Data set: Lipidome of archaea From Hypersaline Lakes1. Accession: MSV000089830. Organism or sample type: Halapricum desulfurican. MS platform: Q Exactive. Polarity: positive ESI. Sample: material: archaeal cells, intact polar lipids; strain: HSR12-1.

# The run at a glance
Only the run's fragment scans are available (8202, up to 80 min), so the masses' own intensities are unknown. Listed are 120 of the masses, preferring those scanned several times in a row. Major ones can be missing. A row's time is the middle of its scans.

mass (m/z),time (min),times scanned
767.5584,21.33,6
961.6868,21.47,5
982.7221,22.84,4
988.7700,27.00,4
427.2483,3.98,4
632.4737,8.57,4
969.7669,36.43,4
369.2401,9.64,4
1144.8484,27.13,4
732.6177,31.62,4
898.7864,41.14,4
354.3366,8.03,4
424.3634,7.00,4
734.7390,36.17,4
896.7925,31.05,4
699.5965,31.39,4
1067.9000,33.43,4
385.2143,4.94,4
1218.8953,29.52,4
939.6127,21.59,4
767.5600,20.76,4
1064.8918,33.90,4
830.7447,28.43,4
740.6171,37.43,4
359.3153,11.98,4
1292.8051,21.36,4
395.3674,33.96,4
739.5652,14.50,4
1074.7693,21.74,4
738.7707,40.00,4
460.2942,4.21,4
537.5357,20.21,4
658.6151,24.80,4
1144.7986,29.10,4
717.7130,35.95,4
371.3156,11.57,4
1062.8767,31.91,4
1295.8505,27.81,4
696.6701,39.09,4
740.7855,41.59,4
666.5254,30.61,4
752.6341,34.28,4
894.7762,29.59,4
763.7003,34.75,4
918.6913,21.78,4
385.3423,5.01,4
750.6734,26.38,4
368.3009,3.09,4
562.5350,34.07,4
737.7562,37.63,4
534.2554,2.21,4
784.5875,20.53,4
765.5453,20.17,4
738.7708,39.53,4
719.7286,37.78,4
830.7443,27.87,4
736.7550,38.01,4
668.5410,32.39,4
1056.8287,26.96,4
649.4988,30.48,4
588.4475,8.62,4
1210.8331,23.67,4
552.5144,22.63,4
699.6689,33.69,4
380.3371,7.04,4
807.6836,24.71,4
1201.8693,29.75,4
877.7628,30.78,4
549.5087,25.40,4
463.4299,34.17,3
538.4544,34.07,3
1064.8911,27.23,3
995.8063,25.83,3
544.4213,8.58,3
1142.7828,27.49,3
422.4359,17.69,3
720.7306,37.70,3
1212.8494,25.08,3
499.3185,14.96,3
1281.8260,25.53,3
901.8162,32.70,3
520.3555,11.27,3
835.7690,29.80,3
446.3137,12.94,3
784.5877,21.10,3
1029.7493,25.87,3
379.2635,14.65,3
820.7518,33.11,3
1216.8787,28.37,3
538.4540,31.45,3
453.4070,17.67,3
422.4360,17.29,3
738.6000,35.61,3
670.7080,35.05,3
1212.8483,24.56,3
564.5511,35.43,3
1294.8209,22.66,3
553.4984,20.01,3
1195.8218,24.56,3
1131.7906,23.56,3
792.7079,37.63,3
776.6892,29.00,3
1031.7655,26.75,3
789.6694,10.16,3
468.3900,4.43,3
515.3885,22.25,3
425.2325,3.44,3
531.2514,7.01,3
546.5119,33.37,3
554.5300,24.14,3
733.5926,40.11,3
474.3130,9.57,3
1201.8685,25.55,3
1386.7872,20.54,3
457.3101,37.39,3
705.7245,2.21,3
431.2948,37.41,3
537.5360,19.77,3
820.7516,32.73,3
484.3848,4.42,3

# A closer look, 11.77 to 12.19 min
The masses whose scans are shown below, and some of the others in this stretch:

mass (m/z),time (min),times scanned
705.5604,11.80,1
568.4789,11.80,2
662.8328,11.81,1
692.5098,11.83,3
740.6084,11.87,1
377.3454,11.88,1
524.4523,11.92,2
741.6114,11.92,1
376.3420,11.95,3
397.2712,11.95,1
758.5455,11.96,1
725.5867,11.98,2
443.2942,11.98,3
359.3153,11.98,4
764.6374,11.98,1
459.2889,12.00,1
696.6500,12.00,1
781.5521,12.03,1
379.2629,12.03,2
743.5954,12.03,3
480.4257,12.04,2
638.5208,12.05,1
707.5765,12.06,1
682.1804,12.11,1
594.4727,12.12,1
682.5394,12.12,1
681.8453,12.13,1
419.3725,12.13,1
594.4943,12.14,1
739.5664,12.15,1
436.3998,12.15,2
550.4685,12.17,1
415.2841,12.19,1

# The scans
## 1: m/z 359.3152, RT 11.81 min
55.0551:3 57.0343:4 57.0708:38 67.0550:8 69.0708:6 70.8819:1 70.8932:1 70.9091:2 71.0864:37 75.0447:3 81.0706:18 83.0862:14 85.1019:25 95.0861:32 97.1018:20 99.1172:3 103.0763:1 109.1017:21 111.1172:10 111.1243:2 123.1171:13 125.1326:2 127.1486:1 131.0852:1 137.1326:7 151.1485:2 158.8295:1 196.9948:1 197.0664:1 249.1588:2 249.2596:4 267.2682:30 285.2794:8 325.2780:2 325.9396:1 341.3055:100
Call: Likely the lipid MG 18:0 (C21H42O4, [M+H]+).
Peaks:
  m/z 57.0708 C4H9+
  m/z 67.0550 C5H7+
  m/z 69.0708 C5H9+
  m/z 71.0864 C5H11+
  m/z 81.0706 C6H9+
  m/z 83.0862 C6H11+
  m/z 85.1019 C6H13+
  m/z 95.0861 C7H11+
  m/z 97.1018 C7H13+
  m/z 109.1017 C8H13+
  m/z 111.1172 C8H15+
  m/z 123.1171 C9H15+
  m/z 137.1326 C10H17+
  m/z 249.2596 C18H33+
  m/z 285.2794 C18H37O2+ (C3H6O2 lost)

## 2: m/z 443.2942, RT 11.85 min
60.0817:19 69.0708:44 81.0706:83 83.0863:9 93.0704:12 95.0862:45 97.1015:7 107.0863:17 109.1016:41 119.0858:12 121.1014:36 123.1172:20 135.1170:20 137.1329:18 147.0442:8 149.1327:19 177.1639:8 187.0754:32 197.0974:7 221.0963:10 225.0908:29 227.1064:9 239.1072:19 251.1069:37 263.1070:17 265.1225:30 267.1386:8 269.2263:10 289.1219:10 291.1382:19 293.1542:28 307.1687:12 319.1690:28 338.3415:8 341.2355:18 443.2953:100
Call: The ion is C31H39O2+.
Peaks:
  m/z 69.0708 C5H9+
  m/z 81.0706 C6H9+
  m/z 83.0863 C6H11+
  m/z 93.0704 C7H9+
  m/z 95.0862 C7H11+
  m/z 97.1015 C7H13+
  m/z 107.0863 C8H11+
  m/z 109.1016 C8H13+
  m/z 119.0858 C9H11+
  m/z 121.1014 C9H13+
  m/z 123.1172 C9H15+
  m/z 135.1170 C10H15+
  m/z 137.1329 C10H17+
  m/z 147.0442 C9H7O2+
  m/z 149.1327 C11H17+
  m/z 177.1639 C13H21+
  m/z 187.0754 C12H11O2+
  m/z 197.0974 C14H13O+
  m/z 221.0963 C16H13O+
  m/z 239.1072 C16H15O2+
  m/z 251.1069 C17H15O2+ (C14H24 lost)
  m/z 263.1070 C18H15O2+ (C13H24 lost)
  m/z 267.1386 C18H19O2+ (C13H20 lost)
  m/z 293.1542 C20H21O2+ (C11H18 lost)
  m/z 443.2953 C31H39O2+ precursor

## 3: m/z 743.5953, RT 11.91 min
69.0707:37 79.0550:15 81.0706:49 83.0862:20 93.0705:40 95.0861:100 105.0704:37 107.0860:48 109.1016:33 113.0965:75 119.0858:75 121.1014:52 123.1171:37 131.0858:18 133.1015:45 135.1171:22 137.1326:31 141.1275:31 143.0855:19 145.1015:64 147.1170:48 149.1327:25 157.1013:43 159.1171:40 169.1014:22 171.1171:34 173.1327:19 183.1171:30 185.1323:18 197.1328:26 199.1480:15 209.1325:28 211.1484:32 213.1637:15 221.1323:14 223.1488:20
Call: By mass alone: 171.1171 C13H15+, 145.1015 C11H13+, 135.1171 C10H15+, 133.1015 C10H13+, 131.0858 C10H11+, 123.1171 C9H15+, 121.1014 C9H13+, 119.0858 C9H11+, 113.0965 C7H13O+, 109.1016 C8H13+, 107.0860 C8H11+, 105.0704 C8H9+, 95.0861 C7H11+, 93.0705 C7H9+, 83.0862 C6H11+, 81.0706 C6H9+, 79.0550 C6H7+. No formula scored well. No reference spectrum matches.

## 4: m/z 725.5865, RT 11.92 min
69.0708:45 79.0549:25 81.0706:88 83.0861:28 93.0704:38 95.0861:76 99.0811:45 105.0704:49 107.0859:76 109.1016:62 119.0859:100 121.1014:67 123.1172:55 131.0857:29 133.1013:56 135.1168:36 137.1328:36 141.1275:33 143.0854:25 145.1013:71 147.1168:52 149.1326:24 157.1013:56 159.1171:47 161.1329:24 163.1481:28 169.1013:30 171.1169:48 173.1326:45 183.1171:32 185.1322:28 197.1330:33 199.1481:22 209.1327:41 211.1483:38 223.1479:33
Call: By mass alone: 161.1329 C12H17+, 137.1328 C10H17+, 131.0857 C10H11+, 123.1172 C9H15+, 121.1014 C9H13+, 119.0859 C9H11+, 109.1016 C8H13+, 107.0859 C8H11+, 105.0704 C8H9+, 99.0811 C6H11O+, 95.0861 C7H11+, 93.0704 C7H9+, 83.0861 C6H11+, 81.0706 C6H9+, 79.0549 C6H7+. No formula scored well. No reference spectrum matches.

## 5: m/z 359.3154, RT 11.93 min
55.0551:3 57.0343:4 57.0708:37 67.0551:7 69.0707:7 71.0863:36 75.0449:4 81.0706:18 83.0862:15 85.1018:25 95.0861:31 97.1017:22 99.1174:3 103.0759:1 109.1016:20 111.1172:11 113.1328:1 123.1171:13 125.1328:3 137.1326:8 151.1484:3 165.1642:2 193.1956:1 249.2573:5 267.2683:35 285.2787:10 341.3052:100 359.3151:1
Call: The ion is C21H43O4+. Likely class: Glycerolipids.
Peaks:
  m/z 57.0708 C4H9+
  m/z 67.0551 C5H7+
  m/z 69.0707 C5H9+
  m/z 71.0863 C5H11+
  m/z 81.0706 C6H9+
  m/z 83.0862 C6H11+
  m/z 85.1018 C6H13+
  m/z 95.0861 C7H11+
  m/z 97.1017 C7H13+
  m/z 109.1016 C8H13+
  m/z 111.1172 C8H15+
  m/z 123.1171 C9H15+
  m/z 137.1326 C10H17+
  m/z 359.3151 C21H43O4+ precursor

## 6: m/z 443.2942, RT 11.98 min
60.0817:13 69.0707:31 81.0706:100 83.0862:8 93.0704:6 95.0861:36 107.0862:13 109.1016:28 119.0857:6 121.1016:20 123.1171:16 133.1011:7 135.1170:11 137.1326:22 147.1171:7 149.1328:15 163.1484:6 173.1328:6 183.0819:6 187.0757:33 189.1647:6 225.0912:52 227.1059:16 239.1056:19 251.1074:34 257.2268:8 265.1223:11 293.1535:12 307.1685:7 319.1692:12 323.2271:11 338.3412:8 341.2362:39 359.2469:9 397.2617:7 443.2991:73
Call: The ion is C31H39O2+. Likely class: Prenol lipids.
Peaks:
  m/z 69.0707 C5H9+
  m/z 81.0706 C6H9+
  m/z 83.0862 C6H11+
  m/z 93.0704 C7H9+
  m/z 95.0861 C7H11+
  m/z 107.0862 C8H11+
  m/z 109.1016 C8H13+
  m/z 119.0857 C9H11+
  m/z 121.1016 C9H13+
  m/z 123.1171 C9H15+
  m/z 133.1011 C10H13+
  m/z 135.1170 C10H15+
  m/z 137.1326 C10H17+
  m/z 147.1171 C11H15+
  m/z 149.1328 C11H17+
  m/z 163.1484 C12H19+
  m/z 173.1328 C13H17+
  m/z 183.0819 C13H11O+
  m/z 187.0757 C12H11O2+
  m/z 189.1647 C14H21+
  m/z 225.0912 C15H13O2+
  m/z 251.1074 C17H15O2+ (C14H24 lost)
  m/z 257.2268 C19H29+ (C12H10O2 lost)
  m/z 443.2991 C31H39O2+ precursor

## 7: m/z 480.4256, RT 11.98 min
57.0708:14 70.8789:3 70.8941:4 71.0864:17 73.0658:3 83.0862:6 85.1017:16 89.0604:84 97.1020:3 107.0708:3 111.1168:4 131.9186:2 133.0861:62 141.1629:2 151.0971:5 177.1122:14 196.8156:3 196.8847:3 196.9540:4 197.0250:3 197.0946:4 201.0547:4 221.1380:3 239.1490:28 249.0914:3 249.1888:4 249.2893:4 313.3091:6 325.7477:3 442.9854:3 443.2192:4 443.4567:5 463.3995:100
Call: C26H58NO6+; most likely C26H54O6 as [M+NH4]+. No structure assigned.
Structure candidates for C26H54O6 [M+NH4]+, most likely first:
  2-[2-[2-[2-(2-hexadecoxyethoxy)ethoxy]ethoxy]ethoxy]ethanol, CCCCCCCCCCCCCCCCOCCOCCOCCOCCOCCO, p=0.48
  other, p=0.52
Peaks:
  m/z 57.0708 C4H9+
  m/z 71.0864 C5H11+
  m/z 83.0862 C6H11+
  m/z 85.1017 C6H13+
  m/z 151.0971 C6H15O4+

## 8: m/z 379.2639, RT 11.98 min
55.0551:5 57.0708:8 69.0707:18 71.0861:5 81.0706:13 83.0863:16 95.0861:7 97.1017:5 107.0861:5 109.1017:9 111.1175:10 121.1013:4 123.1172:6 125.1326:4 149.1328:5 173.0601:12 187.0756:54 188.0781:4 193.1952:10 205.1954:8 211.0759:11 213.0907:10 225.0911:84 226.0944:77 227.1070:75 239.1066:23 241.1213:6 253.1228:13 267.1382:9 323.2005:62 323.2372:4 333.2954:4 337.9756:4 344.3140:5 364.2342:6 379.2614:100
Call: By mass alone: 149.1328 C11H17+, 125.1326 C9H17+, 123.1172 C9H15+, 111.1175 C8H15+, 109.1017 C8H13+, 107.0861 C8H11+, 97.1017 C7H13+, 95.0861 C7H11+, 83.0863 C6H11+, 81.0706 C6H9+, 71.0861 C5H11+, 69.0707 C5H9+. No formula scored well. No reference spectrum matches.

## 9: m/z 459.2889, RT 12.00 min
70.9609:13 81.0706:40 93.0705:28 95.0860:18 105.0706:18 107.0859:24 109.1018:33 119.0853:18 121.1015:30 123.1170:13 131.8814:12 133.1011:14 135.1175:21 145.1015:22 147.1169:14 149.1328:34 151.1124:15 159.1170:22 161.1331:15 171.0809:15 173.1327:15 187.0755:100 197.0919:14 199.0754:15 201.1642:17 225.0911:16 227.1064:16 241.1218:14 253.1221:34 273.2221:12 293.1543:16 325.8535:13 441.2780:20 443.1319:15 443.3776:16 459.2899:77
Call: By mass alone: 171.0809 C12H11O+, 161.1331 C12H17+, 151.1124 C10H15O+, 149.1328 C11H17+, 145.1015 C11H13+, 135.1175 C10H15+, 123.1170 C9H15+, 121.1015 C9H13+, 109.1018 C8H13+, 107.0859 C8H11+, 105.0706 C8H9+, 95.0860 C7H11+, 93.0705 C7H9+, 81.0706 C6H9+. No formula scored well. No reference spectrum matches.

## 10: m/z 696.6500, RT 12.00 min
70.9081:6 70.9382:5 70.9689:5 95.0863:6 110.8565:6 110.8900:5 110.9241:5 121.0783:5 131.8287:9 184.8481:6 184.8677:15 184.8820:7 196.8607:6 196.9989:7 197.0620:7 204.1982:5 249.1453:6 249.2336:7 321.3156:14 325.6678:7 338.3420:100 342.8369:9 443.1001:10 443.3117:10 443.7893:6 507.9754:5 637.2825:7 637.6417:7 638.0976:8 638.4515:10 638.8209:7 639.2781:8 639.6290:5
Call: Ion formula probably C43H86NO5+.

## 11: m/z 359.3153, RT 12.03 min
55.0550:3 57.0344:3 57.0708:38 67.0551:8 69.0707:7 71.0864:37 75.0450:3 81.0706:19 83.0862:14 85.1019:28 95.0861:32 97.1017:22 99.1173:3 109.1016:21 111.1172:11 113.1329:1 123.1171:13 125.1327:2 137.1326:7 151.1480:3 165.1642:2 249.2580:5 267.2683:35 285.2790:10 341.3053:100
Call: The ion is C21H43O4+.
Peaks:
  m/z 57.0708 C4H9+
  m/z 67.0551 C5H7+
  m/z 69.0707 C5H9+
  m/z 71.0864 C5H11+
  m/z 81.0706 C6H9+
  m/z 83.0862 C6H11+
  m/z 85.1019 C6H13+
  m/z 95.0861 C7H11+
  m/z 97.1017 C7H13+
  m/z 109.1016 C8H13+
  m/z 111.1172 C8H15+
  m/z 123.1171 C9H15+
  m/z 137.1326 C10H17+
  m/z 249.2580 C18H33+

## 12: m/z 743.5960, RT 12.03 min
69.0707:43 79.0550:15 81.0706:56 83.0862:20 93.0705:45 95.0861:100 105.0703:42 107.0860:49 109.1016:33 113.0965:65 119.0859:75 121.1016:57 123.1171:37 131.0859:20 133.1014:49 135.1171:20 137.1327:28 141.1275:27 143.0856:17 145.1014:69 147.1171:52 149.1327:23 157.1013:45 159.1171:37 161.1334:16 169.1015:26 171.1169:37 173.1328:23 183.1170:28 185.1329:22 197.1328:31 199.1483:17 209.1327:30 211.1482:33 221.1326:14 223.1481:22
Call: By mass alone: 169.1015 C13H13+, 161.1334 C12H17+, 159.1171 C12H15+, 149.1327 C11H17+, 147.1171 C11H15+, 145.1014 C11H13+, 137.1327 C10H17+, 135.1171 C10H15+, 133.1014 C10H13+, 131.0859 C10H11+, 123.1171 C9H15+, 121.1016 C9H13+, 119.0859 C9H11+, 113.0965 C7H13O+, 109.1016 C8H13+, 107.0860 C8H11+, 105.0703 C8H9+, 95.0861 C7H11+, 93.0705 C7H9+, 83.0862 C6H11+, 81.0706 C6H9+, 79.0550 C6H7+. No formula scored well. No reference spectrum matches.

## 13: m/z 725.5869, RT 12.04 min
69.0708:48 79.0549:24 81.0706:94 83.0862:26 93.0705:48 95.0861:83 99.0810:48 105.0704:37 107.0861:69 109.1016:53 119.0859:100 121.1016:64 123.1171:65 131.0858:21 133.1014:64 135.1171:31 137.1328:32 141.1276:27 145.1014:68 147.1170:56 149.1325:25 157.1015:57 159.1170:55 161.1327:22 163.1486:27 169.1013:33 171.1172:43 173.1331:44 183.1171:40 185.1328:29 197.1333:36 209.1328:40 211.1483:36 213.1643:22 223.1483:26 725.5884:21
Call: By mass alone: 173.1331 C13H17+, 171.1172 C13H15+, 163.1486 C12H19+, 157.1015 C12H13+, 145.1014 C11H13+, 141.1276 C9H17O+, 137.1328 C10H17+, 135.1171 C10H15+, 133.1014 C10H13+, 131.0858 C10H11+, 123.1171 C9H15+, 121.1016 C9H13+, 119.0859 C9H11+, 109.1016 C8H13+, 107.0861 C8H11+, 105.0704 C8H9+, 99.0810 C6H11O+, 95.0861 C7H11+, 93.0705 C7H9+, 83.0862 C6H11+, 81.0706 C6H9+, 79.0549 C6H7+. No formula scored well. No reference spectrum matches.

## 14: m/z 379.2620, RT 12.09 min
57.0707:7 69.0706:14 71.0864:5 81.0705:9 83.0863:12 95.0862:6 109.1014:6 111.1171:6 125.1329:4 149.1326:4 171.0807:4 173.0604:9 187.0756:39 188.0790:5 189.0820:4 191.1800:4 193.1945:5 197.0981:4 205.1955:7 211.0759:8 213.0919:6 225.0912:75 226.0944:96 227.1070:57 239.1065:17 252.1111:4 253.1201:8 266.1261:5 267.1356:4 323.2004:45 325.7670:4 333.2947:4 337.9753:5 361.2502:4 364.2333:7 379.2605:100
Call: Precursor loses C4H8 to 323.2004. By mass alone: 111.1171 C8H15+, 109.1014 C8H13+, 95.0862 C7H11+, 83.0863 C6H11+, 81.0705 C6H9+, 69.0706 C5H9+. No formula scored well. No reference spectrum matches.

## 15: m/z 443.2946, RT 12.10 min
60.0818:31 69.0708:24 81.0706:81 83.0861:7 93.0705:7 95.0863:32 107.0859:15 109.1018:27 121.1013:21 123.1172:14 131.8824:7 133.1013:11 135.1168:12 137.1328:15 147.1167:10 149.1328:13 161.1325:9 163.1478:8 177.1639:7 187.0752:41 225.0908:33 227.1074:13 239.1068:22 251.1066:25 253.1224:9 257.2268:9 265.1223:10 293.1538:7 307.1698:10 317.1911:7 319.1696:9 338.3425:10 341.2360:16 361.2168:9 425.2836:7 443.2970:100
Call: The ion is C31H39O2+. Likely class: Prenol lipids.
Peaks:
  m/z 69.0708 C5H9+
  m/z 81.0706 C6H9+
  m/z 83.0861 C6H11+
  m/z 93.0705 C7H9+
  m/z 95.0863 C7H11+
  m/z 107.0859 C8H11+
  m/z 109.1018 C8H13+
  m/z 121.1013 C9H13+
  m/z 123.1172 C9H15+
  m/z 133.1013 C10H13+
  m/z 135.1168 C10H15+
  m/z 137.1328 C10H17+
  m/z 147.1167 C11H15+
  m/z 149.1328 C11H17+
  m/z 161.1325 C12H17+
  m/z 177.1639 C13H21+
  m/z 227.1074 C15H15O2+
  m/z 239.1068 C16H15O2+
  m/z 257.2268 C19H29+ (C12H10O2 lost)
  m/z 307.1698 C21H23O2+ (C10H16 lost)
  m/z 317.1911 C23H25O+ (C8H14O lost)
  m/z 443.2970 C31H39O2+ precursor

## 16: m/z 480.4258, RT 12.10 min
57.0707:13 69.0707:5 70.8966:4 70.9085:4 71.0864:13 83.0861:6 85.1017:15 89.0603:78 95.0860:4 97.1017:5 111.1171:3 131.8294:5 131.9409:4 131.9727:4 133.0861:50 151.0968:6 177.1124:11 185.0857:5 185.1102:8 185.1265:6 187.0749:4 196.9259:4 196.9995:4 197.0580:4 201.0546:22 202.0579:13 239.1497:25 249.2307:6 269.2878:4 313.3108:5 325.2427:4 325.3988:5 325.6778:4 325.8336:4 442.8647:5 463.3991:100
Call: C26H58NO6+; most likely C26H54O6 as [M+NH4]+. No structure assigned.
Structure candidates for C26H54O6 [M+NH4]+, most likely first:
  2-[2-[2-[2-(2-hexadecoxyethoxy)ethoxy]ethoxy]ethoxy]ethanol, CCCCCCCCCCCCCCCCOCCOCCOCCOCCOCCO, p=0.48
  other, p=0.52
Peaks:
  m/z 57.0707 C4H9+
  m/z 69.0707 C5H9+
  m/z 71.0864 C5H11+
  m/z 83.0861 C6H11+
  m/z 85.1017 C6H13+
  m/z 95.0860 C7H11+
  m/z 97.1017 C7H13+
  m/z 151.0968 C6H15O4+
  m/z 239.1497 C10H23O6+

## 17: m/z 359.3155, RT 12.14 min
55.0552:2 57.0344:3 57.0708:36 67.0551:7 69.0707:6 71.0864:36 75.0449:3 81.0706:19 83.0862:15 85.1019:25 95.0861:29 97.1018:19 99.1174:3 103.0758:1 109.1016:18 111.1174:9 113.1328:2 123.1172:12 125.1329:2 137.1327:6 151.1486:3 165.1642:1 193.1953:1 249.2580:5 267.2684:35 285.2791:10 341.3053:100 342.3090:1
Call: C21H42O4, seen as [M+H]+: MG 18:0.
Peaks:
  m/z 55.0552 C4H7+
  m/z 57.0344 C3H5O+
  m/z 57.0708 C4H9+
  m/z 67.0551 C5H7+
  m/z 69.0707 C5H9+
  m/z 71.0864 C5H11+
  m/z 75.0449 C3H7O2+
  m/z 81.0706 C6H9+
  m/z 83.0862 C6H11+
  m/z 85.1019 C6H13+
  m/z 95.0861 C7H11+
  m/z 97.1018 C7H13+
  m/z 99.1174 C7H15+
  m/z 103.0758 C5H11O2+
  m/z 109.1016 C8H13+
  m/z 111.1174 C8H15+
  m/z 123.1172 C9H15+
  m/z 125.1329 C9H17+
  m/z 137.1327 C10H17+
  m/z 151.1486 C11H19+
  m/z 165.1642 C12H21+
  m/z 249.2580 C18H33+

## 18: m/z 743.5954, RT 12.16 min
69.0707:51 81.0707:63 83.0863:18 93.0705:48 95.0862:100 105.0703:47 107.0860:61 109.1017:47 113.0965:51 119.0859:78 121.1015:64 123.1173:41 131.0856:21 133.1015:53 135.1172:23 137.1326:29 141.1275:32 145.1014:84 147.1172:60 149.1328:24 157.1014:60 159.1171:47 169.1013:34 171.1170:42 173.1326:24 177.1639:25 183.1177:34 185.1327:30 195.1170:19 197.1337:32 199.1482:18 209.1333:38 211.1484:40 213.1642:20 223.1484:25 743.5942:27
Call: By mass alone: 149.1328 C11H17+, 147.1172 C11H15+, 145.1014 C11H13+, 135.1172 C10H15+, 133.1015 C10H13+, 123.1173 C9H15+, 121.1015 C9H13+, 119.0859 C9H11+, 113.0965 C7H13O+, 109.1017 C8H13+, 107.0860 C8H11+, 105.0703 C8H9+, 95.0862 C7H11+, 93.0705 C7H9+, 83.0863 C6H11+, 81.0707 C6H9+. No formula scored well. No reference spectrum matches.

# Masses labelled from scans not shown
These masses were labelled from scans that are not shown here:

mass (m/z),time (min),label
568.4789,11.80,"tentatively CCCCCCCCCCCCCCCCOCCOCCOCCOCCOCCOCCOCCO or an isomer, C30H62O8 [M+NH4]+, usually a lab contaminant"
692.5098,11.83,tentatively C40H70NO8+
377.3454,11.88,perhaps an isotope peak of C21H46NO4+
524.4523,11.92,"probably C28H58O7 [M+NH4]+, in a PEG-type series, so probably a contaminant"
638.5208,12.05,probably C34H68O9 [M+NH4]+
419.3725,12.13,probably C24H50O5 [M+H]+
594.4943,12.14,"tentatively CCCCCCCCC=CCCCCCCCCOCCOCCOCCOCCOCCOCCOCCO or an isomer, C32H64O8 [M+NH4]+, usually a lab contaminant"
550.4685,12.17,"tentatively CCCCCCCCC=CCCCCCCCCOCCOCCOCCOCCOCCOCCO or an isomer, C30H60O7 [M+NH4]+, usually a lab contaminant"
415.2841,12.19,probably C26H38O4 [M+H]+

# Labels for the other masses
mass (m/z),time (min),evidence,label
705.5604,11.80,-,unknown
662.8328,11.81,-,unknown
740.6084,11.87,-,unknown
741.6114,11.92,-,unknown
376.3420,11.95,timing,probably [M+NH4]+ of the molecule that gives 359.3153 (likely MG 18:0)
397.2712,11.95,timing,probably [M+K]+ of the molecule that gives 359.3153 (likely MG 18:0)
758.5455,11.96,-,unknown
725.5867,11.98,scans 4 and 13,unknown
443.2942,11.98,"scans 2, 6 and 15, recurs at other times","C31H39O2+ (perhaps background, or a peak's tail)"
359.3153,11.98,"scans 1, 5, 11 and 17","likely MG 18:0, C21H42O4 [M+H]+"
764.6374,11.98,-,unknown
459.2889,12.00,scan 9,unknown
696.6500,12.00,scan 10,tentatively C43H86NO5+
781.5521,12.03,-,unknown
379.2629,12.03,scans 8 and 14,unknown
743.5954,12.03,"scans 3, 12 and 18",unknown
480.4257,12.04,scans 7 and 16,"probably C26H54O6 [M+NH4]+, in a PEG-type series, so probably a contaminant"
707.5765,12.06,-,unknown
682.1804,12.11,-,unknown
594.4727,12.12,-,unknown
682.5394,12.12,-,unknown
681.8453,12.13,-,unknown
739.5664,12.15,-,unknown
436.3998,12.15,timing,probably [M+NH4]+ of the molecule that gives 419.3725 (C24H50O5)

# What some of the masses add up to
- At 11.98 min, 3 masses probably come from one molecule, likely MG 18:0 (C21H42O4): 359.3153 [M+H]+, 376.3420 [M+NH4]+ and 397.2712 [M+K]+.
- At 12.13 min, 2 masses probably come from one molecule, C24H50O5: 419.3725 [M+H]+ and 436.3998 [M+NH4]+.